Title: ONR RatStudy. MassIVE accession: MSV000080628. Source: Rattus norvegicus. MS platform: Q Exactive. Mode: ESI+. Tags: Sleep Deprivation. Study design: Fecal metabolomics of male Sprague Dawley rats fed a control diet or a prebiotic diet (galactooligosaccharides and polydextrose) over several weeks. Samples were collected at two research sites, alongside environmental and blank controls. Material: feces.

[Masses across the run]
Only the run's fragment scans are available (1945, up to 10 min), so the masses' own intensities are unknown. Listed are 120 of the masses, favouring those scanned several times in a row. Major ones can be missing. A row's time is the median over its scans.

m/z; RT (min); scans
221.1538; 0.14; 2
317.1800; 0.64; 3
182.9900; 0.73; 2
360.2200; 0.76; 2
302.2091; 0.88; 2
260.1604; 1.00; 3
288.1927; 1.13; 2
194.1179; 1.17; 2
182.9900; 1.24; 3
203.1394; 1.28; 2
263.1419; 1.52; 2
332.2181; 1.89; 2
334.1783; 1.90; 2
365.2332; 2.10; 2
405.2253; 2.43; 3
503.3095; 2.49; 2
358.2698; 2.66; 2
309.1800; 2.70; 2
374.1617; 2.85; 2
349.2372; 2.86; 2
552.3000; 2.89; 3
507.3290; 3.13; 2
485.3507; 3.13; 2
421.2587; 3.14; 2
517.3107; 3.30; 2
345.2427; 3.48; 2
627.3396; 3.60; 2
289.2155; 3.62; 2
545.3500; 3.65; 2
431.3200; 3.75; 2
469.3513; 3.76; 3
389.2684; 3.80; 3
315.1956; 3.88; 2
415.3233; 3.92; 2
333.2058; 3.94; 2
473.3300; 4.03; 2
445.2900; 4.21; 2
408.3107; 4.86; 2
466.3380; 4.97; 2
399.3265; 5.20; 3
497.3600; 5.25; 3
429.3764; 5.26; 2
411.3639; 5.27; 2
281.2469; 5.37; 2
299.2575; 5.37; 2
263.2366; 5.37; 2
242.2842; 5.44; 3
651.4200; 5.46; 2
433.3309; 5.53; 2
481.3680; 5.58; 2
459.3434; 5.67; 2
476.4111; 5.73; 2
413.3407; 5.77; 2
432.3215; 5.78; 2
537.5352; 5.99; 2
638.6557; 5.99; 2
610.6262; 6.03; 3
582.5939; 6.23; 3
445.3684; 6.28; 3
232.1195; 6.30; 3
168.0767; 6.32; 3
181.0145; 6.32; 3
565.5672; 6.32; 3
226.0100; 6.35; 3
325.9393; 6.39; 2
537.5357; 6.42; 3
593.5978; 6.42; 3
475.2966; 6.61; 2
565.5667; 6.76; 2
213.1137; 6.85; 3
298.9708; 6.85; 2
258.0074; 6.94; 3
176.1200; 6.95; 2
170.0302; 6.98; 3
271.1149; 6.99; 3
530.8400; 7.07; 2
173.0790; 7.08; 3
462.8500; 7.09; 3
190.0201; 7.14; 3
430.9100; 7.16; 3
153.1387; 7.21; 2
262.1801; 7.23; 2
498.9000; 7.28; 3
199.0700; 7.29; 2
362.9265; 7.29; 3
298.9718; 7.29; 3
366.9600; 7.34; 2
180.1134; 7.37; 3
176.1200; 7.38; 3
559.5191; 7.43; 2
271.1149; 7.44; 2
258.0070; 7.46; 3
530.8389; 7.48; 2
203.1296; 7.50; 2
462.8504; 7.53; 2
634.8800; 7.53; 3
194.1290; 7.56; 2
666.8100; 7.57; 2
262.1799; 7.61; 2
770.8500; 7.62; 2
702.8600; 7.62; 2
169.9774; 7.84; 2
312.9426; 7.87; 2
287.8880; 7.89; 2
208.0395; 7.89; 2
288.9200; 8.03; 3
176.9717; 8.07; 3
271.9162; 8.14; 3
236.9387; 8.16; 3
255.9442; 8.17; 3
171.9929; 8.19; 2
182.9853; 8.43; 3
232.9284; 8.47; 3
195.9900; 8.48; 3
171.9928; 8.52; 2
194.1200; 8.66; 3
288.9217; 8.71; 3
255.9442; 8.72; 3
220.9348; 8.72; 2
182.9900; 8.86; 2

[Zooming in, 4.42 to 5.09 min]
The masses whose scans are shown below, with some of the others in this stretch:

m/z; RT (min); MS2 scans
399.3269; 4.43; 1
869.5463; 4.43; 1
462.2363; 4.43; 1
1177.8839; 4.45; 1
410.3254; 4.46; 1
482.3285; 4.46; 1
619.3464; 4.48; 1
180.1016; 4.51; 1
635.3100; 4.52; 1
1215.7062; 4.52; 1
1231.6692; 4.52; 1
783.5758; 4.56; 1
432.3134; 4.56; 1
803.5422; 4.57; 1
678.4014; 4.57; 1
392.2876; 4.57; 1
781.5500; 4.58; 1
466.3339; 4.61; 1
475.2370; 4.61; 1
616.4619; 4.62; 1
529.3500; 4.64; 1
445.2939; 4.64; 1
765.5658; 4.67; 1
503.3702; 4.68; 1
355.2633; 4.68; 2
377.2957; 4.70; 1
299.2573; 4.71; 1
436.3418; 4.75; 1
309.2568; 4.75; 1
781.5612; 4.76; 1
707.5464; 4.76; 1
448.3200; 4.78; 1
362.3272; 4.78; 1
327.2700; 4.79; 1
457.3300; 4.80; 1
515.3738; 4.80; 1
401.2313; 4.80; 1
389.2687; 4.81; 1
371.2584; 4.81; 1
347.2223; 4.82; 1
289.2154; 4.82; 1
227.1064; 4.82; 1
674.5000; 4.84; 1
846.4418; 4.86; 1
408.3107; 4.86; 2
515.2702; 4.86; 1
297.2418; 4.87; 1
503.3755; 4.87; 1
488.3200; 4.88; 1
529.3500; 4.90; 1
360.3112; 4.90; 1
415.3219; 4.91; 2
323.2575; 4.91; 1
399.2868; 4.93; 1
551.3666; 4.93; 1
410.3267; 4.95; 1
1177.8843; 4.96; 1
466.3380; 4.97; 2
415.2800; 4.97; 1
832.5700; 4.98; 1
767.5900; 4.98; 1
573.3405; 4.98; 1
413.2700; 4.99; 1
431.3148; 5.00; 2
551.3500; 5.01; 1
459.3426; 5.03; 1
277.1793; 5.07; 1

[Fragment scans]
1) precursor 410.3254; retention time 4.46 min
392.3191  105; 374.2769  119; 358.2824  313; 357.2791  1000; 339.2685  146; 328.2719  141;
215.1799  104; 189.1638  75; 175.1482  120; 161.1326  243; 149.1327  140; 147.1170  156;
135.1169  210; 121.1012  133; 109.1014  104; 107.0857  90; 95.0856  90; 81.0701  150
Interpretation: Likely Deoxycholic acid, CC(CCC(=O)O)C1CCC2C3CCC4CC(O)CCC4(C)C3CC(O)C12C or a close isomer (C24H40O4, [M+NH4]+).
Fragment ions:
81.0701 C6H9+
95.0856 C7H11+
107.0857 C8H11+
109.1014 C8H13+
121.1012 C9H13+
135.1169 C10H15+
147.1170 C11H15+
149.1327 C11H17+
161.1326 C12H17+
175.1482 C13H19+
189.1638 C14H21+
215.1799 C16H23+
339.2685 C24H35O+
357.2791 C24H37O2+ (2 H2O + NH3 lost)
392.3191 C24H42NO3+ (H2O lost)
Ranked candidates for C24H40O4 [M+NH4]+:
Deoxycholic acid, CC(CCC(=O)O)C1CCC2C3CCC4CC(O)CCC4(C)C3CC(O)C12C (41%)
Hyodeoxycholic acid, CC(CCC(=O)O)C1CCC2C3CC(O)C4CC(O)CCC4(C)C3CCC12C (8%)
ChenoDeoxyCholic acid, CC(CCC(=O)O)C1CCC2C3C(O)CC4CC(O)CCC4(C)C3CCC12C (8%)
CC(CCC(=O)O)C1CCC2C3CCC4CC(O)CCC4(C)C3C(O)CC12C (4%)
11beta,12beta-Dihydroxy-5beta-cholan-24-oic Acid, CC(CCC(=O)O)C1CCC2C3CCC4CCCCC4(C)C3C(O)C(O)C12C (4%)
other (35%)

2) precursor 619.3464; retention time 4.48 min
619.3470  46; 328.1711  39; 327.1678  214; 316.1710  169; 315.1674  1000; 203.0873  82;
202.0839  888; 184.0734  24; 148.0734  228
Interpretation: [M+Na]+ of C33H48N4O6, probably Stercobilinogen, CCC1C(=O)NC(Cc2[nH]c(Cc3[nH]c(CC4NC(=O)C(C)C4CC)c(C)c3CCC(=O)O)c(CCC(=O)O)c2C)C1C.
Fragment ions:
148.0734 C7H11NNaO+
202.0839 C10H13NNaO2+
619.3470 C33H48N4NaO6+ (precursor)
Ranked candidates for C33H48N4O6 [M+Na]+:
Stercobilinogen, CCC1C(=O)NC(Cc2[nH]c(Cc3[nH]c(CC4NC(=O)C(C)C4CC)c(C)c3CCC(=O)O)c(CCC(=O)O)c2C)C1C (77%)
other (23%)

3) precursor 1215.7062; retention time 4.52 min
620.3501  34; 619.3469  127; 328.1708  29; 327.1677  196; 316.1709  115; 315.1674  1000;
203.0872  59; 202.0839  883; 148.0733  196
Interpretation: Appears at about the same time as scan 2, and the two masses fit one molecule, C33H48N4O6, as [M+Na]+ there and [2M+Na]+ here. So this ion is probably C66H96N8NaO12+.
Fragment ions:
148.0733 C7H11NNaO+

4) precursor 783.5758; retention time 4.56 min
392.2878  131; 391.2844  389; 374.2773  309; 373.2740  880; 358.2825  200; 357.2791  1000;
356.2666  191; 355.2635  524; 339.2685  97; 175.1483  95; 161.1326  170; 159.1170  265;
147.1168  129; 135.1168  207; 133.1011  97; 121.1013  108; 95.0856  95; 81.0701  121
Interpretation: Tentative composition C48H79O8+.
Fragment ions:
81.0701 C6H9+
95.0856 C7H11+
121.1013 C9H13+
133.1011 C10H13+
135.1168 C10H15+
147.1168 C11H15+
159.1170 C12H15+
161.1326 C12H17+
175.1483 C13H19+
339.2685 C24H35O+
355.2635 C24H35O2+
357.2791 C24H37O2+
373.2740 C24H37O3+
391.2844 C24H39O4+

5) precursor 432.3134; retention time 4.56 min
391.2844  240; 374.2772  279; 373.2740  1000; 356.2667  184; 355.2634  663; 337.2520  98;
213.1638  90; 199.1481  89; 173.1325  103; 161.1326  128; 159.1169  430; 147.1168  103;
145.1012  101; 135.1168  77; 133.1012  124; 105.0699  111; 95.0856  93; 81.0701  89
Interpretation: Tentative composition C26H42NO4+. A better scan would help confirm this.
Fragment ions:
81.0701 C6H9+
95.0856 C7H11+
105.0699 C8H9+
133.1012 C10H13+
135.1168 C10H15+
145.1012 C11H13+
147.1168 C11H15+
159.1169 C12H15+
161.1326 C12H17+
173.1325 C13H17+
199.1481 C15H19+
213.1638 C16H21+
337.2520 C24H33O+
355.2634 C24H35O2+ (C2H7NO2 lost)
373.2740 C24H37O3+ (C2H5NO lost)
391.2844 C24H39O4+ (C2H3N lost)

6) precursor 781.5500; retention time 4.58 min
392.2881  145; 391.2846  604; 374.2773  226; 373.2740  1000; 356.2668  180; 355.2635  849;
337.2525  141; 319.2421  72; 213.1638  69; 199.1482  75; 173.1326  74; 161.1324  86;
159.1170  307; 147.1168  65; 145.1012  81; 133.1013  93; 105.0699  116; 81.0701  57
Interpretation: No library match. Formula: undetermined. Low-mass fragments fit 173.1326 C13H17+, 161.1324 C12H17+, 159.1170 C12H15+, 147.1168 C11H15+, 145.1012 C11H13+, 133.1013 C10H13+, 105.0699 C8H9+, 81.0701 C6H9+.

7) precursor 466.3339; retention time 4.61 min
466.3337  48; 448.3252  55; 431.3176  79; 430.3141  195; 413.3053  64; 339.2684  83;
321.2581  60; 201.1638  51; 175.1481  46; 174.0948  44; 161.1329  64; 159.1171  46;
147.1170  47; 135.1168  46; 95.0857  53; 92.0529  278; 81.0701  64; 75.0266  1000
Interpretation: [M+H]+ of C27H47NO3S; a weak lead is CSCCNC(=O)CCC(C)C1CCC2C3CCC4CC(O)CCC4(C)C3CC(O)C12C or something close to it.
Fragment ions:
75.0266 C3H7S+
81.0701 C6H9+
92.0529 C3H10NS+
95.0857 C7H11+
135.1168 C10H15+
147.1170 C11H15+
159.1171 C12H15+
161.1329 C12H17+
174.0948 C8H16NOS+
175.1481 C13H19+
201.1638 C15H21+
321.2581 C24H33+
339.2684 C24H35O+
430.3141 C27H44NOS+ (2 H2O lost)
448.3252 C27H46NO2S+ (H2O lost)
466.3337 C27H48NO3S+ (precursor)
Ranked candidates for C27H47NO3S [M+H]+:
CSCCNC(=O)CCC(C)C1CCC2C3CCC4CC(O)CCC4(C)C3CC(O)C12C (43%)
CSCCNC(=O)CCC(C)C1CCC2C3C(O)CC4CC(O)CCC4(C)C3CCC12C (19%)
other (38%)

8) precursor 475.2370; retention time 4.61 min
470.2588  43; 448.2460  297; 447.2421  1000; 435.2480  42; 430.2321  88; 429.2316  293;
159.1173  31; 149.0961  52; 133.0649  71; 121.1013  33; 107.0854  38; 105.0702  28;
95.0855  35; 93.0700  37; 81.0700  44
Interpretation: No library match. Candidate ion formulas, none certain: C32H31N2O2+ 0.43. Mass differences fit CO to 447.2421, CH2O2 to 429.2316.

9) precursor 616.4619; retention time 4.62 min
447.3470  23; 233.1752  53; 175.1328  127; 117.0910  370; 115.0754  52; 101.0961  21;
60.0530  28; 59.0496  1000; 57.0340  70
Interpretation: [M+NH4]+ of C30H62O11, probably PPG (10), CC(O)COC(C)COC(C)COC(C)COC(C)COC(C)COC(C)COC(C)COC(C)COC(C)CO.
Fragment ions:
57.0340 C3H5O+
59.0496 C3H7O+
115.0754 C6H11O2+
117.0910 C6H13O2+
175.1328 C9H19O3+
233.1752 C12H25O4+
Ranked candidates for C30H62O11 [M+NH4]+:
PPG (10), CC(O)COC(C)COC(C)COC(C)COC(C)COC(C)COC(C)COC(C)COC(C)COC(C)CO (81%)
CC(O)COC(C)COC(C)COC(C)COC(C)COCC(C)OCC(C)OCC(C)OCC(C)OCC(C)O (6%)
other (13%)

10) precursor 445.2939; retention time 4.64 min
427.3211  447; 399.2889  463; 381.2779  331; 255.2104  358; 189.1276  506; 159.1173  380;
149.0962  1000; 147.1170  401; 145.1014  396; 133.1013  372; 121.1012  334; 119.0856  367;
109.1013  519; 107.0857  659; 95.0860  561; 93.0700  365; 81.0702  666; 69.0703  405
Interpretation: Level 3: related to the [M+H]+ ion of Bufalin, CC12CCC(O)CC1CCC1C2CCC2(C)C(c3ccc(=O)oc3)CCC12O, with +C3H6O (+58.0419 Da). Likely C27H40O5, observed as [M+H]+. The formula is firmer than the structure.
Fragment ions:
81.0702 C6H9+
93.0700 C7H9+
95.0860 C7H11+
107.0857 C8H11+
109.1013 C8H13+
119.0856 C9H11+
121.1012 C9H13+
133.1013 C10H13+
145.1014 C11H13+
147.1170 C11H15+
149.0962 C10H13O+
159.1173 C12H15+
189.1276 C13H17O+
255.2104 C19H27+ (C8H14O5 lost)

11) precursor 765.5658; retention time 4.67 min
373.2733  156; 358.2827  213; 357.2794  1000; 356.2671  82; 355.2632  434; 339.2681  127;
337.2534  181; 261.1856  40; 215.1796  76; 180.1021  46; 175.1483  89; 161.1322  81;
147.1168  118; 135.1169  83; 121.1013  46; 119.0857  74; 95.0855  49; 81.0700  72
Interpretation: [M+H]+ of C48H76O7; a weak lead is CC(CCC(=O)OC1CCC2(C)C(C1)CC(O)C1C2CCC2(C)C(C(C)CCC(=O)O)CCC12)C1CCC2C3C(=O)CC4CC(O)CCC4(C)C3CCC12C or something close to it.
Fragment ions:
81.0700 C6H9+
95.0855 C7H11+
119.0857 C9H11+
121.1013 C9H13+
135.1169 C10H15+
147.1168 C11H15+
161.1322 C12H17+
175.1483 C13H19+
215.1796 C16H23+
337.2534 C24H33O+
339.2681 C24H35O+
355.2632 C24H35O2+
357.2794 C24H37O2+
373.2733 C24H37O3+
Ranked candidates:
CC(CCC(=O)OC1CCC2(C)C(C1)CC(O)C1C2CCC2(C)C(C(C)CCC(=O)O)CCC12)C1CCC2C3C(=O)CC4CC(O)CCC4(C)C3CCC12C as [M+H]+ (28%)
CC(CCC(=O)O)C1CCC2C3C(O)CC4CC(OC(=O)CCC(C)C5CCC6C7C(O)CC8CC(O)CCC8(C)C7CC(O)C56C)CCC4(C)C3CCC12C as [M+H-H2O]+ (9%)
CC(CCC(=O)OC1CCC2(C)C(CCC3C2CC(O)C2(C)C(C(C)CCC(=O)O)CCC32)C1)C1CCC2C3CCC4CC(O)CCC4(C)C3CC(=O)C12C as [M+H]+ (5%)
other (58%)

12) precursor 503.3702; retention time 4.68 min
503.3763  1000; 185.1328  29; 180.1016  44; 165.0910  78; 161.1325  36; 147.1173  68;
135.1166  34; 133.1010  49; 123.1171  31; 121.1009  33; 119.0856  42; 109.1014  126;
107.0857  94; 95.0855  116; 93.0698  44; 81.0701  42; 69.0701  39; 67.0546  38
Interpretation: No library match. Candidate ion formulas, none certain: C26H51N2O7+ 0.17; C31H51O5+ 0.14. Low-mass fragments fit 161.1325 C12H17+, 147.1173 C11H15+, 135.1166 C10H15+, 133.1010 C10H13+, 123.1171 C9H15+, 121.1009 C9H13+, 119.0856 C9H11+, 109.1014 C8H13+, 107.0857 C8H11+, 95.0855 C7H11+, 93.0698 C7H9+, 81.0701 C6H9+, 69.0701 C5H9+, 67.0546 C5H7+.

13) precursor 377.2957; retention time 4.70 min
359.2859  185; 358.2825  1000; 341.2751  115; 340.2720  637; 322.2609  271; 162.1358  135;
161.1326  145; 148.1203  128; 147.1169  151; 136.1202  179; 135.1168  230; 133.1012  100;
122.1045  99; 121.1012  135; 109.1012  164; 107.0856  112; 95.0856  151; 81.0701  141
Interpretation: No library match. Formula: undetermined. Low-mass fragments fit 161.1326 C12H17+, 147.1169 C11H15+, 135.1168 C10H15+, 133.1012 C10H13+, 121.1012 C9H13+, 109.1012 C8H13+, 107.0856 C8H11+, 95.0856 C7H11+, 81.0701 C6H9+.

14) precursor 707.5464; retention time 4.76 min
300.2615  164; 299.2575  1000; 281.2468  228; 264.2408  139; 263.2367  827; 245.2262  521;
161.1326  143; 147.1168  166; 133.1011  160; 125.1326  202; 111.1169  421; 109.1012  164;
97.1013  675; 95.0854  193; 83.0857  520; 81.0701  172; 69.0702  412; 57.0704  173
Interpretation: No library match. Candidate ion formulas, none certain: C42H75O8+ 0.55. The first would be C42H74O8 as [M+H]+. Under C42H75O8+: assigned ions: 299.2575 C18H35O3+, 281.2468 C18H33O2+, 263.2367 C18H31O+, 245.2262 C18H29+, 161.1326 C12H17+, 147.1168 C11H15+, 133.1011 C10H13+, 125.1326 C9H17+, 111.1169 C8H15+, 109.1012 C8H13+, 97.1013 C7H13+, 95.0854 C7H11+, 83.0857 C6H11+, 81.0701 C6H9+, 69.0702 C5H9+, 57.0704 C4H9+.

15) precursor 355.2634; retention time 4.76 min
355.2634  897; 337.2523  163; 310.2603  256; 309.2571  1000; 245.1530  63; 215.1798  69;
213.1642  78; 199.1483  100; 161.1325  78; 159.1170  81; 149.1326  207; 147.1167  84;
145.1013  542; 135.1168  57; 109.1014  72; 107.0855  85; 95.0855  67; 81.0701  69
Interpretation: Composition C24H35O2+; not identified further. May be an in-source fragment.
Fragment ions:
81.0701 C6H9+
95.0855 C7H11+
107.0855 C8H11+
109.1014 C8H13+
135.1168 C10H15+
145.1013 C11H13+
147.1167 C11H15+
149.1326 C11H17+
159.1170 C12H15+ (C12H20O2 lost)
161.1325 C12H17+ (C12H18O2 lost)
199.1483 C15H19+ (C9H16O2 lost)
213.1642 C16H21+ (C8H14O2 lost)
215.1798 C16H23+ (C8H12O2 lost)
245.1530 C16H21O2+ (C8H14 lost)
309.2571 C23H33+ (CH2O2 lost)
337.2523 C24H33O+ (H2O lost)
355.2634 C24H35O2+ (precursor)

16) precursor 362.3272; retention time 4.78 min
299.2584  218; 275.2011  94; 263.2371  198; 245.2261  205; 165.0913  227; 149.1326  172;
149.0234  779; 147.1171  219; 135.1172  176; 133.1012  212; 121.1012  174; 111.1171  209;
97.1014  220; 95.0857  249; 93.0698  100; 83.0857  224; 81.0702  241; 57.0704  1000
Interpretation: C20H44NO4+; most likely C20H40O4 as [M+NH4]+. No structure assigned. A better scan would help confirm this.
Fragment ions:
57.0704 C4H9+
81.0702 C6H9+
83.0857 C6H11+
93.0698 C7H9+
95.0857 C7H11+
97.1014 C7H13+
111.1171 C8H15+
121.1012 C9H13+
133.1012 C10H13+
135.1172 C10H15+
147.1171 C11H15+
149.1326 C11H17+
245.2261 C18H29+
263.2371 C18H31O+
299.2584 C18H35O3+

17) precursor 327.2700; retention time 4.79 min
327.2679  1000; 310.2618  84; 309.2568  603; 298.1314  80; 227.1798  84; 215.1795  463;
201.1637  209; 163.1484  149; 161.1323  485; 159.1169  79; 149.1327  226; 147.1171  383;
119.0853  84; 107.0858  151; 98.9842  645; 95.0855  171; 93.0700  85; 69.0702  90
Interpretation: Composition C23H35O+; not identified further.
Fragment ions:
69.0702 C5H9+
93.0700 C7H9+
95.0855 C7H11+
107.0858 C8H11+
119.0853 C9H11+
147.1171 C11H15+ (C12H20O lost)
149.1327 C11H17+ (C12H18O lost)
159.1169 C12H15+ (C11H20O lost)
161.1323 C12H17+ (C11H18O lost)
163.1484 C12H19+ (C11H16O lost)
201.1637 C15H21+ (C8H14O lost)
215.1795 C16H23+ (C7H12O lost)
227.1798 C17H23+ (C6H12O lost)
309.2568 C23H33+ (H2O lost)
327.2679 C23H35O+ (precursor)
Ranked candidates:
C=C1C=CCC23CCC4C(CCC5CC(O)CCC54C)C2CCC13 as [M+H]+ (23%)
C#CC(C)C1CCC2C3CC=C4CC(O)CCC4(C)C3CCC12C as [M+H]+ (10%)
C=C=CC(O)C1CCC2C3CCC4CC(O)CCC4(C)C3CCC12C as [M+H-H2O]+ (5%)
other (62%)

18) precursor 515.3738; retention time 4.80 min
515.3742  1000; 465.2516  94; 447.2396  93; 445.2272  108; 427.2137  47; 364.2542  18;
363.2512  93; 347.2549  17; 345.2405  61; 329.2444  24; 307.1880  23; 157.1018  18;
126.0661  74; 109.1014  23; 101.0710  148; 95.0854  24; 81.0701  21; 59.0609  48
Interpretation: Tentative composition C32H51O5+. A better scan would help confirm this.

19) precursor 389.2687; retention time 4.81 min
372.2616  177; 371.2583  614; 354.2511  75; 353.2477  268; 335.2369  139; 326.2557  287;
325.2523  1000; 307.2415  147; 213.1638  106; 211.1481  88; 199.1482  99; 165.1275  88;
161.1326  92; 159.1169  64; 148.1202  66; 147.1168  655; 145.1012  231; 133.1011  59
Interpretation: Composition C24H37O4+; not identified further.
Fragment ions:
133.1011 C10H13+
145.1012 C11H13+
147.1168 C11H15+
159.1169 C12H15+
161.1326 C12H17+
165.1275 C11H17O+
199.1482 C15H19+ (C9H18O4 lost)
211.1481 C16H19+ (C8H18O4 lost)
213.1638 C16H21+ (C8H16O4 lost)
307.2415 C23H31+
325.2523 C23H33O+ (CH2O2 + H2O lost)
335.2369 C24H31O+ (3 H2O lost)
353.2477 C24H33O2+ (2 H2O lost)
371.2583 C24H35O3+ (H2O lost)

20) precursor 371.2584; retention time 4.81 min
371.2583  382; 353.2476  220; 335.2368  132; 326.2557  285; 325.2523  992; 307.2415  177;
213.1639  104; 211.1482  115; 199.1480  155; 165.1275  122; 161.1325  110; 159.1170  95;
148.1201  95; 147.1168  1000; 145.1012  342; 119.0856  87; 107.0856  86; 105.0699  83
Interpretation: Composition C24H35O3+; not identified further. May be an in-source fragment.
Fragment ions:
105.0699 C8H9+
107.0856 C8H11+
119.0856 C9H11+
145.1012 C11H13+
147.1168 C11H15+
159.1170 C12H15+
161.1325 C12H17+
165.1275 C11H17O+
199.1480 C15H19+ (C9H16O3 lost)
211.1482 C16H19+ (C8H16O3 lost)
213.1639 C16H21+ (C8H14O3 lost)
307.2415 C23H31+ (CH2O2 + H2O lost)
325.2523 C23H33O+ (CH2O2 lost)
335.2368 C24H31O+ (2 H2O lost)
353.2476 C24H33O2+ (H2O lost)
371.2583 C24H35O3+ (precursor)

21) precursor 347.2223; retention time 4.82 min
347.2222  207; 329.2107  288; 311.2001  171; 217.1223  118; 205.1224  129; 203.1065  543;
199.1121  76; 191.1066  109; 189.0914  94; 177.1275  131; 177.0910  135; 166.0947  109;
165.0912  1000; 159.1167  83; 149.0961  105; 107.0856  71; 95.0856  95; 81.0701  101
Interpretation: C21H31O4+; most likely C21H30O4 as [M+H]+. No structure assigned.
Fragment ions:
81.0701 C6H9+
95.0856 C7H11+
107.0856 C8H11+
149.0961 C10H13O+ (C11H18O3 lost)
159.1167 C12H15+ (C9H16O4 lost)
165.0912 C10H13O2+ (C11H18O2 lost)
177.0910 C11H13O2+ (C10H18O2 lost)
177.1275 C12H17O+ (C9H14O3 lost)
189.0914 C12H13O2+ (C9H18O2 lost)
191.1066 C12H15O2+ (C9H16O2 lost)
199.1121 C14H15O+ (C7H16O3 lost)
203.1065 C13H15O2+ (C8H16O2 lost)
205.1224 C13H17O2+ (C8H14O2 lost)
217.1223 C14H17O2+ (C7H14O2 lost)
311.2001 C21H27O2+ (2 H2O lost)
329.2107 C21H29O3+ (H2O lost)
347.2222 C21H31O4+ (precursor)
Ranked candidates for C21H30O4 [M+H]+:
Cc1c(C)c2c(c(C)c1O)C=CC(C)(CCCC(C)CCC(=O)O)O2 (in silico) (13%)
other (87%)

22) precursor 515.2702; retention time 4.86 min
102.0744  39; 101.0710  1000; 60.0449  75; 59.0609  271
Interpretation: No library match. Formula: undetermined. Low-mass fragments fit 101.0710 C4H9N2O+, 60.0449 C2H6NO+, 59.0609 C2H7N2+.

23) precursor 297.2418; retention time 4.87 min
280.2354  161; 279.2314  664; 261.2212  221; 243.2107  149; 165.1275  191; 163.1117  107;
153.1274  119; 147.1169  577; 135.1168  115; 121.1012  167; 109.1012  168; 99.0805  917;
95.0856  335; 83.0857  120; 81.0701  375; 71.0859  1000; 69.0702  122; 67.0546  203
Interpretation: Composition C18H33O3+; not identified further.
Fragment ions:
67.0546 C5H7+
69.0702 C5H9+
71.0859 C5H11+
81.0701 C6H9+
83.0857 C6H11+
95.0856 C7H11+
99.0805 C6H11O+ (C12H22O2 lost)
109.1012 C8H13+ (C10H20O3 lost)
121.1012 C9H13+ (C9H20O3 lost)
135.1168 C10H15+ (C8H18O3 lost)
147.1169 C11H15+
153.1274 C10H17O+ (C8H16O2 lost)
163.1117 C11H15O+
165.1275 C11H17O+ (C7H16O2 lost)
243.2107 C18H27+ (3 H2O lost)
261.2212 C18H29O+ (2 H2O lost)
279.2314 C18H31O2+ (H2O lost)

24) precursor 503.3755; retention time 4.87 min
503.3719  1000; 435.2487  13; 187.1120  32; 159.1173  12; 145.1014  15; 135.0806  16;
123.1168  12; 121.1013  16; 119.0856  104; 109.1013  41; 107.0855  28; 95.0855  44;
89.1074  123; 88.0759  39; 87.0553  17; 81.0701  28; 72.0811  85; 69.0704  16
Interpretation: C31H51O5+; most likely C31H50O5 as [M+H]+. No structure assigned. A better scan would help confirm this.
Fragment ions:
69.0704 C5H9+
81.0701 C6H9+
95.0855 C7H11+
107.0855 C8H11+
109.1013 C8H13+
119.0856 C9H11+
121.1013 C9H13+
123.1168 C9H15+
135.0806 C9H11O+
145.1014 C11H13+
159.1173 C12H15+
187.1120 C13H15O+
503.3719 C31H51O5+ (precursor)

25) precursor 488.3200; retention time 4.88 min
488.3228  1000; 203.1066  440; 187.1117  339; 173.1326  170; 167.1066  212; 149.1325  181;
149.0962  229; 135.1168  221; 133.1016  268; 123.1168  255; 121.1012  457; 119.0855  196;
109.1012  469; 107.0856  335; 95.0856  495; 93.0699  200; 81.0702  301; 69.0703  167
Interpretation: Precursor ion composition C25H46NO8+; no structure assigned.
Fragment ions:
69.0703 C5H9+
81.0702 C6H9+
93.0699 C7H9+
95.0856 C7H11+
107.0856 C8H11+
109.1012 C8H13+
119.0855 C9H11+
121.1012 C9H13+
123.1168 C9H15+
133.1016 C10H13+
135.1168 C10H15+
149.0962 C10H13O+
149.1325 C11H17+
167.1066 C10H15O2+
173.1326 C13H17+
187.1117 C13H15O+
203.1066 C13H15O2+
488.3228 C25H46NO8+ (precursor)

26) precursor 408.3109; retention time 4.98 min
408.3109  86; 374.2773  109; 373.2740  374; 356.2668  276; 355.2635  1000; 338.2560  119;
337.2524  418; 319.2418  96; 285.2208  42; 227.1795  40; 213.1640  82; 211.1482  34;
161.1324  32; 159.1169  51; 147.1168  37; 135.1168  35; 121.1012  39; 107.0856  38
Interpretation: Composition C24H42NO4+; not identified further.
Fragment ions:
159.1169 C12H15+
213.1640 C16H21+
319.2418 C24H31+
337.2524 C24H33O+
355.2635 C24H35O2+ (2 H2O + NH3 lost)
373.2740 C24H37O3+ (H2O + NH3 lost)
408.3109 C24H42NO4+ (precursor)

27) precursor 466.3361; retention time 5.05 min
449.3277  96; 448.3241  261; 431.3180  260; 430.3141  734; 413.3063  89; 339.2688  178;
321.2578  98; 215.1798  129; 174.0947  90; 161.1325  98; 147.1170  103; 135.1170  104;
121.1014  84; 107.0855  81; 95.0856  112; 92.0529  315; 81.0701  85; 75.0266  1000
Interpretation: [M+H]+ of C27H47NO3S; a weak lead is CSCCNC(=O)CCC(C)C1CCC2C3CCC4CC(O)CCC4(C)C3CC(O)C12C or something close to it. Class: Steroids and steroid derivatives.
Fragment ions:
75.0266 C3H7S+
81.0701 C6H9+
92.0529 C3H10NS+
95.0856 C7H11+
107.0855 C8H11+
121.1014 C9H13+
135.1170 C10H15+
147.1170 C11H15+
161.1325 C12H17+
174.0947 C8H16NOS+
215.1798 C16H23+
321.2578 C24H33+
339.2688 C24H35O+
413.3063 C24H45O3S+ (C3H3N lost)
430.3141 C27H44NOS+ (2 H2O lost)
448.3241 C27H46NO2S+ (H2O lost)
Ranked candidates for C27H47NO3S [M+H]+:
CSCCNC(=O)CCC(C)C1CCC2C3CCC4CC(O)CCC4(C)C3CC(O)C12C (43%)
CSCCNC(=O)CCC(C)C1CCC2C3C(O)CC4CC(O)CCC4(C)C3CCC12C (19%)
other (38%)

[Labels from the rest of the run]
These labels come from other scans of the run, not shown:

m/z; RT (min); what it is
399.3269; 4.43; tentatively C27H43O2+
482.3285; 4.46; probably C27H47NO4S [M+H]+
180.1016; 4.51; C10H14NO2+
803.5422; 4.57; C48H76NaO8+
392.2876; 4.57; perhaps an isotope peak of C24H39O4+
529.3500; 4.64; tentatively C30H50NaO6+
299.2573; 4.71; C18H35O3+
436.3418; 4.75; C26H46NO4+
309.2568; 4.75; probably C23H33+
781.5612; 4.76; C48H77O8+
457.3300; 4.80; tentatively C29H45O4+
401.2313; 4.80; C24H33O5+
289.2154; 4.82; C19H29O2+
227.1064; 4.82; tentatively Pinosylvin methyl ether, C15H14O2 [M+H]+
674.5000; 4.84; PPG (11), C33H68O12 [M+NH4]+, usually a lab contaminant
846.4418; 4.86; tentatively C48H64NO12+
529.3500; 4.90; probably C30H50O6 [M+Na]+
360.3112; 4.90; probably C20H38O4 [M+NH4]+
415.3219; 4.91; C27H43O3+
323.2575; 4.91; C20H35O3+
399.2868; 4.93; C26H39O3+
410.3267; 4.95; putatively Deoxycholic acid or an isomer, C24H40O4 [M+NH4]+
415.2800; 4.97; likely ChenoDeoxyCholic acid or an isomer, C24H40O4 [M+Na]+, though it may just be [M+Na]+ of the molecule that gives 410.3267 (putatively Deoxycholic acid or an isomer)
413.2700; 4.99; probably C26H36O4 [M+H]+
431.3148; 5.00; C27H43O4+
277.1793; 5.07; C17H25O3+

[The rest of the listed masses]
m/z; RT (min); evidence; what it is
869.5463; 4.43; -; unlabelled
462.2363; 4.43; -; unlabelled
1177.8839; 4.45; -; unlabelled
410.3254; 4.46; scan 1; likely Deoxycholic acid or an isomer, C24H40O4 [M+NH4]+
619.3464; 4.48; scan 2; likely Stercobilinogen, C33H48N4O6 [M+Na]+
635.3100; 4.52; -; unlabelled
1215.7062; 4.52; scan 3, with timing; probably [2M+Na]+ of the molecule that gives 619.3464 (likely Stercobilinogen)
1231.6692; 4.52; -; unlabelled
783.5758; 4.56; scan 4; tentatively C48H79O8+
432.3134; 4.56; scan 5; tentatively C26H42NO4+
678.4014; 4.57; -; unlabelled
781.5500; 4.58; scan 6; unlabelled
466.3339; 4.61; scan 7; tentatively CSCCNC(=O)CCC(C)C1CCC2C3CCC4CC(O)CCC4(C)C3CC(O)C12C or an isomer, C27H47NO3S [M+H]+
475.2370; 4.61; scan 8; unlabelled
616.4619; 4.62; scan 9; likely PPG (10), C30H62O11 [M+NH4]+, usually a lab contaminant
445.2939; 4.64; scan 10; probably C27H40O5 [M+H]+
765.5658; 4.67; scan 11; tentatively CC(CCC(=O)OC1CCC2(C)C(C1)CC(O)C1C2CCC2(C)C(C(C)CCC(=O)O)CCC12)C1CCC2C3C(=O)CC4CC(O)CCC4(C)C3CCC12C or an isomer, C48H76O7 [M+H]+
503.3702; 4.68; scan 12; unlabelled
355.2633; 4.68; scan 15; C24H35O2+
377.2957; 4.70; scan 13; unlabelled
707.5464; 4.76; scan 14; unlabelled
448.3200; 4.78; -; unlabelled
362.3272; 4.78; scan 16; probably C20H40O4 [M+NH4]+
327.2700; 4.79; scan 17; C23H35O+
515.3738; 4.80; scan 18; tentatively C32H51O5+
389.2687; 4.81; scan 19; C24H37O4+
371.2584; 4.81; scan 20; C24H35O3+
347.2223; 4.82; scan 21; probably C21H30O4 [M+H]+
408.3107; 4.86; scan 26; C24H42NO4+
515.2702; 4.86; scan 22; unlabelled
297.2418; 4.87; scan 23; C18H33O3+
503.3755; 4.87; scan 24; probably C31H50O5 [M+H]+
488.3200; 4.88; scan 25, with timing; C25H46NO8+, though it may just be [M+Na]+ of the molecule that gives 466.3380 (C27H47NO3S)
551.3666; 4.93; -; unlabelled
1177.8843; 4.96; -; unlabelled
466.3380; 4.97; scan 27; tentatively CSCCNC(=O)CCC(C)C1CCC2C3CCC4CC(O)CCC4(C)C3CC(O)C12C or an isomer, C27H47NO3S [M+H]+
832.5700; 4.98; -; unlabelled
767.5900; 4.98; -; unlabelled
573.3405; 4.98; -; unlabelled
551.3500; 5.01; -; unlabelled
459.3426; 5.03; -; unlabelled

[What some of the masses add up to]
- At 4.48 min, 2 masses probably come from one molecule, likely Stercobilinogen (C33H48N4O6): 619.3464 [M+Na]+ and 1215.7062 [2M+Na]+.